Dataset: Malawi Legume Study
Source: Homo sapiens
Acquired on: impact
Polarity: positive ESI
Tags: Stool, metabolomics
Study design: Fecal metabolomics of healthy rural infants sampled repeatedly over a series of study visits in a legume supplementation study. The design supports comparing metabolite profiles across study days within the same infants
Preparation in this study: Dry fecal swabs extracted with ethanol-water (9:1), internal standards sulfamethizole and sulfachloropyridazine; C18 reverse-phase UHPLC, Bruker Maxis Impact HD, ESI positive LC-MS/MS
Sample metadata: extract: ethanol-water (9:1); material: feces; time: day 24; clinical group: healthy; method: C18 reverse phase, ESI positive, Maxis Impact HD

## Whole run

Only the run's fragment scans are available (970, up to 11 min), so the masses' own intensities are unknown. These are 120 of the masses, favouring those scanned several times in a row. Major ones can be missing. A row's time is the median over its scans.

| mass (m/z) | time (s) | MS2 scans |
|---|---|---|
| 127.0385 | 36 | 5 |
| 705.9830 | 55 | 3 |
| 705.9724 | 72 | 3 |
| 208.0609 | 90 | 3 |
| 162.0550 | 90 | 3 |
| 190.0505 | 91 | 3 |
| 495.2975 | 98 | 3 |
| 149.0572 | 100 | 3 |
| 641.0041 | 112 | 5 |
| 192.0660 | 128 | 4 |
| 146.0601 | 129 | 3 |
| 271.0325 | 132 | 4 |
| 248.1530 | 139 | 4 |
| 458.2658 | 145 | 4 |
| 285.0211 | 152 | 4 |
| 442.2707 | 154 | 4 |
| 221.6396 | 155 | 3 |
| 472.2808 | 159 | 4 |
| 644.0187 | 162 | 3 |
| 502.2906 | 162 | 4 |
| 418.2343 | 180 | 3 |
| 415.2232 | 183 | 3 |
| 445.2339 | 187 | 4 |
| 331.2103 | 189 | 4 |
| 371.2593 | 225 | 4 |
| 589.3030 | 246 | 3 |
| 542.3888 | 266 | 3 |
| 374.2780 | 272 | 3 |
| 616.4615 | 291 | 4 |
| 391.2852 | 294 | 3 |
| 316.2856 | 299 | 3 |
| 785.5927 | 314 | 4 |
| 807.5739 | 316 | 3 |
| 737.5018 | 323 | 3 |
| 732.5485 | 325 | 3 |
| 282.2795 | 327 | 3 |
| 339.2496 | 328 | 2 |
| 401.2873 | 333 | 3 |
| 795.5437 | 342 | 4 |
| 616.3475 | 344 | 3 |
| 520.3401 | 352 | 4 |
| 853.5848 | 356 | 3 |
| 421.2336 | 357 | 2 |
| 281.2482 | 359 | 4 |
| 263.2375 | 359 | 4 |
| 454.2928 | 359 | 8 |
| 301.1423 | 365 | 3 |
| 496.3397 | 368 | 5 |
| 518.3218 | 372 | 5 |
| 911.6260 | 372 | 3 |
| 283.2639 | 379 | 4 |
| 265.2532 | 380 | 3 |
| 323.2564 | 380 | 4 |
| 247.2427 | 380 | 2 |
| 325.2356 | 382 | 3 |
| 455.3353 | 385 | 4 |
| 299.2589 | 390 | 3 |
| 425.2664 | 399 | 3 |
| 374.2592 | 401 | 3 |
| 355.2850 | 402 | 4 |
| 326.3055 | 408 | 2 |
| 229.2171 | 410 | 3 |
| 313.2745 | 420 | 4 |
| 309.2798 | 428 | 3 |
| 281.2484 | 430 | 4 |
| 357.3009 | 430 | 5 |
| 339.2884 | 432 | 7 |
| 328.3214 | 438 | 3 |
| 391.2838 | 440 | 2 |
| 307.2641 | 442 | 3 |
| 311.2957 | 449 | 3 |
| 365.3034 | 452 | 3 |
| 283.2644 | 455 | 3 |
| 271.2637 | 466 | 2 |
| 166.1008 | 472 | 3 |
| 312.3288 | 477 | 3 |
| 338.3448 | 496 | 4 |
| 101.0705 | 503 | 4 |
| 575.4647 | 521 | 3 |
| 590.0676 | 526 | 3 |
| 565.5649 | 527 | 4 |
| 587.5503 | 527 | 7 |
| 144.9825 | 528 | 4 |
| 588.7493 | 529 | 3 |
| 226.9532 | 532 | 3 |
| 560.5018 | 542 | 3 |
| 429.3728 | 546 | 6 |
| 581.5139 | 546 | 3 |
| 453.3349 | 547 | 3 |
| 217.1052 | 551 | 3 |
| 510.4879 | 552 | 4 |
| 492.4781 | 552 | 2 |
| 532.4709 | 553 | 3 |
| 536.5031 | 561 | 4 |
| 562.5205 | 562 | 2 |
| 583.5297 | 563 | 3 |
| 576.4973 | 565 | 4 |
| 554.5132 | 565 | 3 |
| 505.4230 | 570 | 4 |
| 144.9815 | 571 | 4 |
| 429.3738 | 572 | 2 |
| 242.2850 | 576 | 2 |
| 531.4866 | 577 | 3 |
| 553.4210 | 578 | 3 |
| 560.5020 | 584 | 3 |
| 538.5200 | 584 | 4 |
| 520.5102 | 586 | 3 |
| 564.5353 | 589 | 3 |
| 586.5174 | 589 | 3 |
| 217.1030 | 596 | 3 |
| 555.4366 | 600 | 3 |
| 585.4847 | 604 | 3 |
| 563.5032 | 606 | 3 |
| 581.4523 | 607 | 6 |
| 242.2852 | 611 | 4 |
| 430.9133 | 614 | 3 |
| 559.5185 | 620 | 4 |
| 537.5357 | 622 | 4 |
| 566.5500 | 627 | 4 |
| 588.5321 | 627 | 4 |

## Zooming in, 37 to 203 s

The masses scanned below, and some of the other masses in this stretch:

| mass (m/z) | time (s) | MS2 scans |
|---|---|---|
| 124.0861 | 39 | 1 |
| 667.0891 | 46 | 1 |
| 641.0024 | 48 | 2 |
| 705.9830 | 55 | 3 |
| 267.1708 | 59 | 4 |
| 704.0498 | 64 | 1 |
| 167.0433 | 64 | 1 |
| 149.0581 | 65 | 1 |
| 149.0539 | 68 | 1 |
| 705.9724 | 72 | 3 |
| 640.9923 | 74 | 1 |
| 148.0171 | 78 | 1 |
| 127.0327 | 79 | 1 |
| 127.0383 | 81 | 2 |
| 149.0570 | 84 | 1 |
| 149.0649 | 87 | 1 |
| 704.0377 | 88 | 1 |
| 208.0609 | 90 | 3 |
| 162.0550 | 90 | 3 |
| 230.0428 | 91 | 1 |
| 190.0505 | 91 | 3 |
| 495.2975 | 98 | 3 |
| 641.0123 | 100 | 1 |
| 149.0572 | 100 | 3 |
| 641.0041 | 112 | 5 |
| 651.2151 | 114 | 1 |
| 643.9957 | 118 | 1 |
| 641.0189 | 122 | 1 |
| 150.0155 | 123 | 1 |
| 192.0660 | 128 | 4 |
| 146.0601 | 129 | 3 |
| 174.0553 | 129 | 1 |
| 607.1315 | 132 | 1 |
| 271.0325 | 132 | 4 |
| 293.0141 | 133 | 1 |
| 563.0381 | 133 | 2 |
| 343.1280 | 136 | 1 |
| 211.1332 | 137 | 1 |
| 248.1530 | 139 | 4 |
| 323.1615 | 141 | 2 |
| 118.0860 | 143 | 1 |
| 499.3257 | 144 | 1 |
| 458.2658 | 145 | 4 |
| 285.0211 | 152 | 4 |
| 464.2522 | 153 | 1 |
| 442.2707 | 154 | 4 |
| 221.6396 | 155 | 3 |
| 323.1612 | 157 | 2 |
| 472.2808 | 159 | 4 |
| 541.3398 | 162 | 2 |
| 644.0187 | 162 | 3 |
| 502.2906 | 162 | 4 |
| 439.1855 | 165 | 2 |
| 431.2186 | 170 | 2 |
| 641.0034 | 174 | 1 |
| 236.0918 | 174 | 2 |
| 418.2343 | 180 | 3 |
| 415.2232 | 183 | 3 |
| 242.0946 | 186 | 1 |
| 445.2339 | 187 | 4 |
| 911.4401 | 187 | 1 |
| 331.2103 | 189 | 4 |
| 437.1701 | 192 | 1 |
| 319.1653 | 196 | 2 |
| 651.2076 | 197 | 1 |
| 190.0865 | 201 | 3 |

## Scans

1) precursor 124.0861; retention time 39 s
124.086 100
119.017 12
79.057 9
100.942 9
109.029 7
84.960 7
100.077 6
Tentative composition C6H10N3+. This scan alone may not settle the call.

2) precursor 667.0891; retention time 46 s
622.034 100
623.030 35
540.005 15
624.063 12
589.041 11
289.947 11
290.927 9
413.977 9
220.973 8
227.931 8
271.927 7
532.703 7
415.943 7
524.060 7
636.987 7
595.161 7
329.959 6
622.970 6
Mass differences fit C2H7N to 622.034, C6H6 to 589.041. No formula scored well. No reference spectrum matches.

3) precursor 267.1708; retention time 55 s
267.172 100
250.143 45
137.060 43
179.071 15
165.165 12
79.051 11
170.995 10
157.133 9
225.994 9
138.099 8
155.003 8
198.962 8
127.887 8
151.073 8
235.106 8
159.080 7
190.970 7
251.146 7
Ion formula C14H23N2O3+; adduct and structure open. Confidence 0.90.
Peak formulas, by exact mass: m/z 137.060 C8H9O2+; m/z 157.133 C8H17N2O+; m/z 159.080 C11H11O+; m/z 165.165 C12H21+; m/z 179.071 C10H11O3+ (C4H12N2 lost); m/z 250.143 C14H20NO3+ (NH3 lost); m/z 267.172 C14H23N2O3+ precursor
Structure candidates for C14H22N2O3 [M+H]+, most likely first: COc1cc(CCC(=O)NCCCCN)ccc1O: 0.13; COc1cc(O)cc(CCC(=O)NCCCCN)c1 (in silico): 0.03; none of these: 0.84

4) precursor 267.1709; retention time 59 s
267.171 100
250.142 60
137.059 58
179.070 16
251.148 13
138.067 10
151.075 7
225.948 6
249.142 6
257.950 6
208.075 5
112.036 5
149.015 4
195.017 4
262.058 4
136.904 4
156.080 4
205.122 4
Ion formula C14H23N2O3+; adduct and structure open. This scan alone may not settle the call.

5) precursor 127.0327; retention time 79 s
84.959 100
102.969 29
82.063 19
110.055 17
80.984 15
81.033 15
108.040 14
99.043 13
Reads as inorganic or metal-containing ion. This scan alone may not settle the call. Confidence 0.63.

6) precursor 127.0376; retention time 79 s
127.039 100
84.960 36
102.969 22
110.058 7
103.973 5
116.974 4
Reads as inorganic or metal-containing ion. This scan alone may not settle the call. Confidence 0.67.

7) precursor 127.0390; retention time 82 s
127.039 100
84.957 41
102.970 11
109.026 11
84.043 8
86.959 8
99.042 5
Tentative composition C6H7O3+. This scan alone may not settle the call.

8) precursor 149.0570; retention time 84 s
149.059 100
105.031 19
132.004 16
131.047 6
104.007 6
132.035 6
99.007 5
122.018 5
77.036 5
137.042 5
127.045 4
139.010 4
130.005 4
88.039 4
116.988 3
Mass differences fit H2O to 131.047. By mass alone: 88.039 C3H6NO2+. No formula scored well. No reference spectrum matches.

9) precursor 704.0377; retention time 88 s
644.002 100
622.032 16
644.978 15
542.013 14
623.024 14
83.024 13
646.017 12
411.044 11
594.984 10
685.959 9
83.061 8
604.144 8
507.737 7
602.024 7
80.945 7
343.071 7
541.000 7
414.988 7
By mass alone: 83.061 C4H7N2+, 83.024 C3H3N2O+. No formula scored well. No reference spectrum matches.

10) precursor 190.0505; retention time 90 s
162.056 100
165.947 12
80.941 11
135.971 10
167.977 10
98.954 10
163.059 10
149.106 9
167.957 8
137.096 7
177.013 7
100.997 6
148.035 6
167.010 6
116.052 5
Ion C10H8NO3+, likely [M+H]+ of C10H7NO3; structure open. This scan alone may not settle the call. Confidence 0.91.
Peak formulas, by exact mass: m/z 162.056 C9H8NO2+ (CO lost)
Structure candidates for C10H7NO3 [M+H]+, most likely first: Kynurenic acid, O=C(O)c1cc(=O)c2ccccc2[nH]1: 0.25; 8-hydroxy-2-quinolinecarboxylic acid, O=C(O)c1ccc2cccc(O)c2n1: 0.07; none of these: 0.68

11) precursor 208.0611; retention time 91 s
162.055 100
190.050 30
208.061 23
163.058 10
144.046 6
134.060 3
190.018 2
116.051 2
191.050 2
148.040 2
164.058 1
Ion C10H10NO4+, likely [M+H]+ of C10H9NO4; structure open. Confidence 0.98.
Peak formulas, by exact mass: m/z 144.046 C9H6NO+ (CH2O2 + H2O lost); m/z 162.055 C9H8NO2+ (CH2O2 lost); m/z 190.050 C10H8NO3+ (H2O lost); m/z 208.061 C10H10NO4+ precursor
Structure candidates for C10H9NO4 [M+H]+, most likely first: 2-(6-hydroxy-2-oxo-1,3-dihydroindol-3-yl)acetic acid, O=C(O)CC1C(=O)Nc2cc(O)ccc21: 0.08; 2-(7-hydroxy-2-oxo-1,3-dihydroindol-3-yl)acetic acid, O=C(O)CC1C(=O)Nc2c(O)cccc21: 0.07; 2-(5-hydroxy-2-oxo-1,3-dihydroindol-3-yl)acetic acid, O=C(O)CC1C(=O)Nc2ccc(O)cc21 (in silico): 0.05; none of these: 0.80

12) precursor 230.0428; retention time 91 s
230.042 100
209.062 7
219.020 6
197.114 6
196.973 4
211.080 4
Appears at about the same time as scan 11, and the two masses fit one molecule, C10H9NO4, as [M+H]+ there and [M+Na]+ here. That would make the ion C10H9NNaO4+.

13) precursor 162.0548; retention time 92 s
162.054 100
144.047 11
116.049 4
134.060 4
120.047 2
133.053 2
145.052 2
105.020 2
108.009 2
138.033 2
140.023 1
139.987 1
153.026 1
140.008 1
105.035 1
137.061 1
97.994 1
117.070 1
Ion formula C9H8NO2+; adduct and structure open. May be an in-source fragment.

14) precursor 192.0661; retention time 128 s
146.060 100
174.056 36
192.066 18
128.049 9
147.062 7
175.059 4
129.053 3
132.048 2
Likely (2-oxo-2,3-dihydro-1H-indol-3-yl)acetic acid, O=C(O)CC1C(O)=Nc2ccccc21 (C10H9NO3, [M+H]+). Confidence 0.78. Likely class: Indoles and derivatives.
Peak formulas, by exact mass: m/z 128.049 C9H6N+ (CH2O2 + H2O lost); m/z 146.060 C9H8NO+ (CH2O2 lost); m/z 174.056 C10H8NO2+ (H2O lost); m/z 192.066 C10H10NO3+ precursor
Structure candidates for C10H9NO3 [M+H]+, most likely first: (2-oxo-2,3-dihydro-1H-indol-3-yl)acetic acid, O=C(O)CC1C(O)=Nc2ccccc21: 0.78; 4-hydroxy-1,2-dihydroquinoline-2-carboxylic acid, O=C(O)C1C=C(O)c2ccccc2N1: 0.03; none of these: 0.19

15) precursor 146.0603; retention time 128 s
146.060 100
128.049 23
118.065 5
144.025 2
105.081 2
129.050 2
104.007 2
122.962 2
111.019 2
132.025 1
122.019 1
Ion formula C9H8NO+; adduct and structure open. This scan alone may not settle the call. Confidence 0.95.
Peak formulas, by exact mass: m/z 118.065 C8H8N+ (CO lost); m/z 128.049 C9H6N+ (H2O lost); m/z 146.060 C9H8NO+ precursor

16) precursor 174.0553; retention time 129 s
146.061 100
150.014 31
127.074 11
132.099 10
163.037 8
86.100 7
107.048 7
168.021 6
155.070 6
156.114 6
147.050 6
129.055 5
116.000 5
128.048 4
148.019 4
Elutes with scan 14, and together they fit one molecule, C10H9NO3, as [M+H]+ there and [M+H-H2O]+ here. That would make the ion C10H8NO2+.
Peak formulas, by exact mass: m/z 146.061 C9H8NO+ (CO lost)
Structure candidates for C10H7NO2 [M+H]+, most likely first: 2-quinolinecarboxylic acid, O=C(O)c1ccc2ccccc2n1: 0.46; none of these: 0.54

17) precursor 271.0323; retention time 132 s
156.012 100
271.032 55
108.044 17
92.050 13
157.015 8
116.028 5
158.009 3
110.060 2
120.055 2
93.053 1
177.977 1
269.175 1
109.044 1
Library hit: sulfamethizole; C9H10N4O2S2; [M+H]+; Cc1nnc(NS(=O)(=O)c2ccc(N)cc2)s1. Compound class: Benzenoids / Benzene and substituted derivatives.
Peak formulas, by exact mass: m/z 92.050 C6H6N+ from *c1ccc(N)cc1; m/z 108.044 C6H6NO+; m/z 116.028 C3H6N3S+; m/z 156.012 C6H6NO2S+ from *S(=O)(=O)c1ccc(N)cc1; m/z 158.009 C6H8NS2+; m/z 271.032 C9H11N4O2S2+ precursor

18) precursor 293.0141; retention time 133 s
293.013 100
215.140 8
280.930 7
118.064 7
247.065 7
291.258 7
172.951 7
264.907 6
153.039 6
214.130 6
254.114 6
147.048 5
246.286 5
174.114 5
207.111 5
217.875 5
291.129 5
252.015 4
Comes out with scan 17, and together they fit one molecule, C9H10N4O2S2, as [M+H]+ there and [M+Na]+ here. So this ion is probably C9H10N4NaO2S2+.

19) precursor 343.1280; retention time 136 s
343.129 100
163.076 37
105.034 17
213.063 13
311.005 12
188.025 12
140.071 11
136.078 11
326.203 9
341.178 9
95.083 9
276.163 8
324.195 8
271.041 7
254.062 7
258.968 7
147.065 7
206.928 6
Tentative composition C18H19N2O5+. This scan alone may not settle the call.

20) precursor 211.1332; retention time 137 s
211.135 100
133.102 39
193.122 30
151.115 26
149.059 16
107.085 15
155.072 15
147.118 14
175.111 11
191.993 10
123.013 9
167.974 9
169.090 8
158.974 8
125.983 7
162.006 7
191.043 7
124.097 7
Ion C12H19O3+, likely [M+H]+ of C12H18O3; structure open.

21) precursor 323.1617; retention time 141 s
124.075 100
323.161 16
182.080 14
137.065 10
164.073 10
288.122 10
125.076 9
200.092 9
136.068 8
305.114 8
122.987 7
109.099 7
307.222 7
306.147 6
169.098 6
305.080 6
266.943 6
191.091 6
Tentative composition C16H23N2O5+. This scan alone may not settle the call. Confidence 0.79.
Peak formulas, by exact mass: m/z 124.075 C7H10NO+; m/z 169.098 C8H13N2O2+; m/z 182.080 C9H12NO3+; m/z 191.091 C8H15O5+; m/z 200.092 C9H14NO4+; m/z 288.122 C16H18NO4+ (H2O + NH3 lost); m/z 323.161 C16H23N2O5+ precursor

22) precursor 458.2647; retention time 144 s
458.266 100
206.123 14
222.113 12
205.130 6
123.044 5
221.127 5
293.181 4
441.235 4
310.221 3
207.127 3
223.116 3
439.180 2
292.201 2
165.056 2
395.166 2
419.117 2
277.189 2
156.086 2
Tentative composition C25H36N3O5+.

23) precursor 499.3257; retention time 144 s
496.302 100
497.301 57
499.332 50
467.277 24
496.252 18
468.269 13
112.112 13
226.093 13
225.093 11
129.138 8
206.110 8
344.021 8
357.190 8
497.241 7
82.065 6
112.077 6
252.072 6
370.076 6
By mass alone: 129.138 C7H17N2+, 112.112 C7H14N+, 112.077 C6H10NO+, 82.065 C5H8N+. No formula scored well. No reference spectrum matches.

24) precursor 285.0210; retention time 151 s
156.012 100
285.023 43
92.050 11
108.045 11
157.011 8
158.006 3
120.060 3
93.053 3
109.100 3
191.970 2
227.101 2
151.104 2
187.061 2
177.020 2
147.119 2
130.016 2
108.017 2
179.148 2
Likely Sulfachloropyridazine, Nc1ccc(S(=O)(=O)Nc2ccc(Cl)nn2)cc1 (C10H9ClN4O2S, [M+H]+). Confidence 0.87. Likely class: Benzene and substituted derivatives.
Peak formulas, by exact mass: m/z 92.050 C6H6N+ from *c1ccc(N)cc1; m/z 108.045 C6H6NO+; m/z 156.012 C6H6NO2S+ from *S(=O)(=O)c1ccc(N)cc1; m/z 285.023 C10H10ClN4O2S+ precursor
Structure candidates for C10H9ClN4O2S [M+H]+, most likely first: Sulfachloropyridazine, Nc1ccc(S(=O)(=O)Nc2ccc(Cl)nn2)cc1: 0.87; Sulfaclozine, Nc1ccc(S(=O)(=O)Nc2cncc(Cl)n2)cc1: 0.04; none of these: 0.09

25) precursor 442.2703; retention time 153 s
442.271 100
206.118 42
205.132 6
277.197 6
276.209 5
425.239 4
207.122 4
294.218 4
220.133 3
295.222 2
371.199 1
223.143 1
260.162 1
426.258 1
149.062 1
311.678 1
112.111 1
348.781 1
Ion C25H36N3O4+, likely [M+H]+ of C25H35N3O4; structure open. Confidence 0.87.
Peak formulas, by exact mass: m/z 206.118 C12H16NO2+; m/z 220.133 C13H18NO2+; m/z 277.197 C21H25+; m/z 294.218 C16H28N3O2+; m/z 442.271 C25H36N3O4+ precursor
Structure candidates for C25H35N3O4 [M+H]+, most likely first: NCCCCN(CCCNC(=O)CCc1ccc(O)cc1)C(=O)CCc1ccc(O)cc1 (in silico): 0.11; O=C(CCc1ccc(O)cc1)NCCCCNCCCNC(=O)CCc1ccc(O)cc1 (in silico): 0.05; none of these: 0.84

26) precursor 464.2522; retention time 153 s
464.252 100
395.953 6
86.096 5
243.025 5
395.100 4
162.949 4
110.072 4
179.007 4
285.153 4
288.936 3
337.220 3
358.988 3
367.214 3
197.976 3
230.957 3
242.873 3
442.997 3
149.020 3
Appears at about the same time as scan 25, and the two masses fit one molecule, C25H35N3O4, as [M+H]+ there and [M+Na]+ here. The ion is then C25H35N3NaO4+.

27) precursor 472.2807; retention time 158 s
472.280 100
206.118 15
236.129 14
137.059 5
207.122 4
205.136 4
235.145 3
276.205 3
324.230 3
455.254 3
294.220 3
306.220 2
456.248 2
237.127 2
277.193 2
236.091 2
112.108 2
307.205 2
Tentative composition C26H38N3O5+. Confidence 0.64.
Peak formulas, by exact mass: m/z 137.059 C6H7N3O+•; m/z 206.118 C12H16NO2+; m/z 235.145 C13H19N2O2+; m/z 236.091 C12H14NO4+; m/z 236.129 C13H18NO3+; m/z 237.127 C17H17O+; m/z 277.193 C16H25N2O2+; m/z 455.254 C26H35N2O5+ (NH3 lost); m/z 456.248 C25H34N3O5+ (CH4 lost); m/z 472.280 C26H38N3O5+ precursor
Structure candidates for C26H37N3O5 [M+H]+, most likely first: COc1cc(CCC(=O)NCCCN(CCCCN)C(=O)CCc2ccc(O)cc2)ccc1O (in silico): 0.07; COc1cc(CCC(=O)NCCCCNCCCNC(=O)CCc2ccc(O)cc2)ccc1O (in silico): 0.03; none of these: 0.90

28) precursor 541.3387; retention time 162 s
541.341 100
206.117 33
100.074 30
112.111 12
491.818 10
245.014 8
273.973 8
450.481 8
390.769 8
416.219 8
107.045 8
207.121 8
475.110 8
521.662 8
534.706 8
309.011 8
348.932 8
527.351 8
Tentative composition C30H45N4O5+. This scan alone may not settle the call.

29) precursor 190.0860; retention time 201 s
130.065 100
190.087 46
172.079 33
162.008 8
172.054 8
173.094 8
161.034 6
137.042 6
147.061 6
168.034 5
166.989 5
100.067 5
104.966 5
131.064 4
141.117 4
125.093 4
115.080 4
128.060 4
Ion C11H12NO2+, likely [M+H]+ of C11H11NO2; structure open. Confidence 0.91.
Peak formulas, by exact mass: m/z 130.065 C9H8N+ (C2H4O2 lost); m/z 190.087 C11H12NO2+ precursor
Structure candidates for C11H11NO2 [M+H]+, most likely first: Indole-3-propionic acid, O=C(O)CCc1c[nH]c2ccccc12: 0.33; none of these: 0.67

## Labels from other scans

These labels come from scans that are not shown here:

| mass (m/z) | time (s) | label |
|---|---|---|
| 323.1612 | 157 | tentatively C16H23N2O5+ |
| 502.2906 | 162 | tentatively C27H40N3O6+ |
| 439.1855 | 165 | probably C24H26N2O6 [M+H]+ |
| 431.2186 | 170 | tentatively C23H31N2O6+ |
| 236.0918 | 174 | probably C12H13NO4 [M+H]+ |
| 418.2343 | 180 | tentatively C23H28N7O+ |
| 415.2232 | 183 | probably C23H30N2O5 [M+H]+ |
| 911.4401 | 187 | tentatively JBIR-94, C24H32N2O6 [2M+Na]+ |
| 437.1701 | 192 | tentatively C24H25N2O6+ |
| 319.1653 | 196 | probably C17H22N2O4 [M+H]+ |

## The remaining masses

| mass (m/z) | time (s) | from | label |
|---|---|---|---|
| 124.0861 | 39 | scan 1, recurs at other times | tentatively C6H10N3+ (perhaps background, or a peak's tail) |
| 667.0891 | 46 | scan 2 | unassigned |
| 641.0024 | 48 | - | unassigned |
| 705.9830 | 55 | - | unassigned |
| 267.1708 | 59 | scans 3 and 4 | C14H23N2O3+ |
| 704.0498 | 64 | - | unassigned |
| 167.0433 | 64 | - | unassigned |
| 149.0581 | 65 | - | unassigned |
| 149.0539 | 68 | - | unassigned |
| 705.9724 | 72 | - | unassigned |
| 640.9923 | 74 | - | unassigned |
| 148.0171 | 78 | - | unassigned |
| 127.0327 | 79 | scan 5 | probably an inorganic or metal-containing ion |
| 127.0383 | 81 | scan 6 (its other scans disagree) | probably an inorganic or metal-containing ion |
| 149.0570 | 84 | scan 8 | unassigned |
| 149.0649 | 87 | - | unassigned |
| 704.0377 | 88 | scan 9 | unassigned |
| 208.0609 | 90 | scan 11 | probably C10H9NO4 [M+H]+ |
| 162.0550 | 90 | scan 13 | probably C9H8NO2+ |
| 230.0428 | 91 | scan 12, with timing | probably [M+Na]+ of the molecule that gives 208.0609 (C10H9NO4) |
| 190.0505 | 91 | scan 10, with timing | probably [M+H-H2O]+ of the molecule that gives 208.0609 (C10H9NO4) |
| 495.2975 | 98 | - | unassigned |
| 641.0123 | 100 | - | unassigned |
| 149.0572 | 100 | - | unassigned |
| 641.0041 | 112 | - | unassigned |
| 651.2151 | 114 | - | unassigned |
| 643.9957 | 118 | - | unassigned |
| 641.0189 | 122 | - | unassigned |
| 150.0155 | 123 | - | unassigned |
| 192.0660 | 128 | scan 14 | likely (2-oxo-2,3-dihydro-1H-indol-3-yl)acetic acid, C10H9NO3 [M+H]+ |
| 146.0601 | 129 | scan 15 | probably C9H8NO+ |
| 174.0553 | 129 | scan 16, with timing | probably [M+H-H2O]+ of the molecule that gives 192.0660 (likely (2-oxo-2,3-dihydro-1H-indol-3-yl)acetic acid) |
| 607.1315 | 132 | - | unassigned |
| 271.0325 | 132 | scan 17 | putatively sulfamethizole, C9H10N4O2S2 [M+H]+, often an added standard |
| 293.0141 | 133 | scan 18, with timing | probably [M+Na]+ of the molecule that gives 271.0325 (putatively sulfamethizole), often an added standard |
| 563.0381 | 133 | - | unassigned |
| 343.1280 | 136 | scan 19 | tentatively C18H19N2O5+ |
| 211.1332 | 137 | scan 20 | probably C12H18O3 [M+H]+ |
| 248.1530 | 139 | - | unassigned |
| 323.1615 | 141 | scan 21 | tentatively C16H23N2O5+ |
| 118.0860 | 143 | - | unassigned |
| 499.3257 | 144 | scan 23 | unassigned |
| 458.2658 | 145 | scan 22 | tentatively C25H36N3O5+ |
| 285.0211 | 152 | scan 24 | likely Sulfachloropyridazine, C10H9ClN4O2S [M+H]+, often an added standard |
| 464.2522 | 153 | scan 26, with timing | probably [M+Na]+ of the molecule that gives 442.2707 (C25H35N3O4) |
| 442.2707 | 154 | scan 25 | probably C25H35N3O4 [M+H]+ |
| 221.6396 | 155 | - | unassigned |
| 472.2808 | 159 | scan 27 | tentatively C26H38N3O5+ |
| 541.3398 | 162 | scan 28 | tentatively C30H45N4O5+ |
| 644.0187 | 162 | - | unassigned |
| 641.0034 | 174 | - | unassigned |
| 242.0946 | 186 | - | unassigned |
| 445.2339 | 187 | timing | probably [M+H]+ of the molecule that gives 911.4401 (tentatively JBIR-94) |
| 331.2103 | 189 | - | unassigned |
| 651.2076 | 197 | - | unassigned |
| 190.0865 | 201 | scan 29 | probably C11H11NO2 [M+H]+ |

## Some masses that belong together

- At 90 s, 3 masses probably come from one molecule, C10H9NO4: 208.0609 [M+H]+, 230.0428 [M+Na]+ and 190.0505 [M+H-H2O]+.
- At 128 s, 2 masses probably come from one molecule, likely (2-oxo-2,3-dihydro-1H-indol-3-yl)acetic acid (C10H9NO3): 192.0660 [M+H]+ and 174.0553 [M+H-H2O]+.
- At 132 s, 2 masses probably come from one molecule, putatively sulfamethizole (C9H10N4O2S2), often an added standard: 271.0325 [M+H]+ and 293.0141 [M+Na]+.
- At 154 s, 2 masses probably come from one molecule, C25H35N3O4: 442.2707 [M+H]+ and 464.2522 [M+Na]+.
- At 187 s, 2 masses probably come from one molecule, tentatively JBIR-94 (C24H32N2O6): 911.4401 [2M+Na]+ and 445.2339 [M+H]+.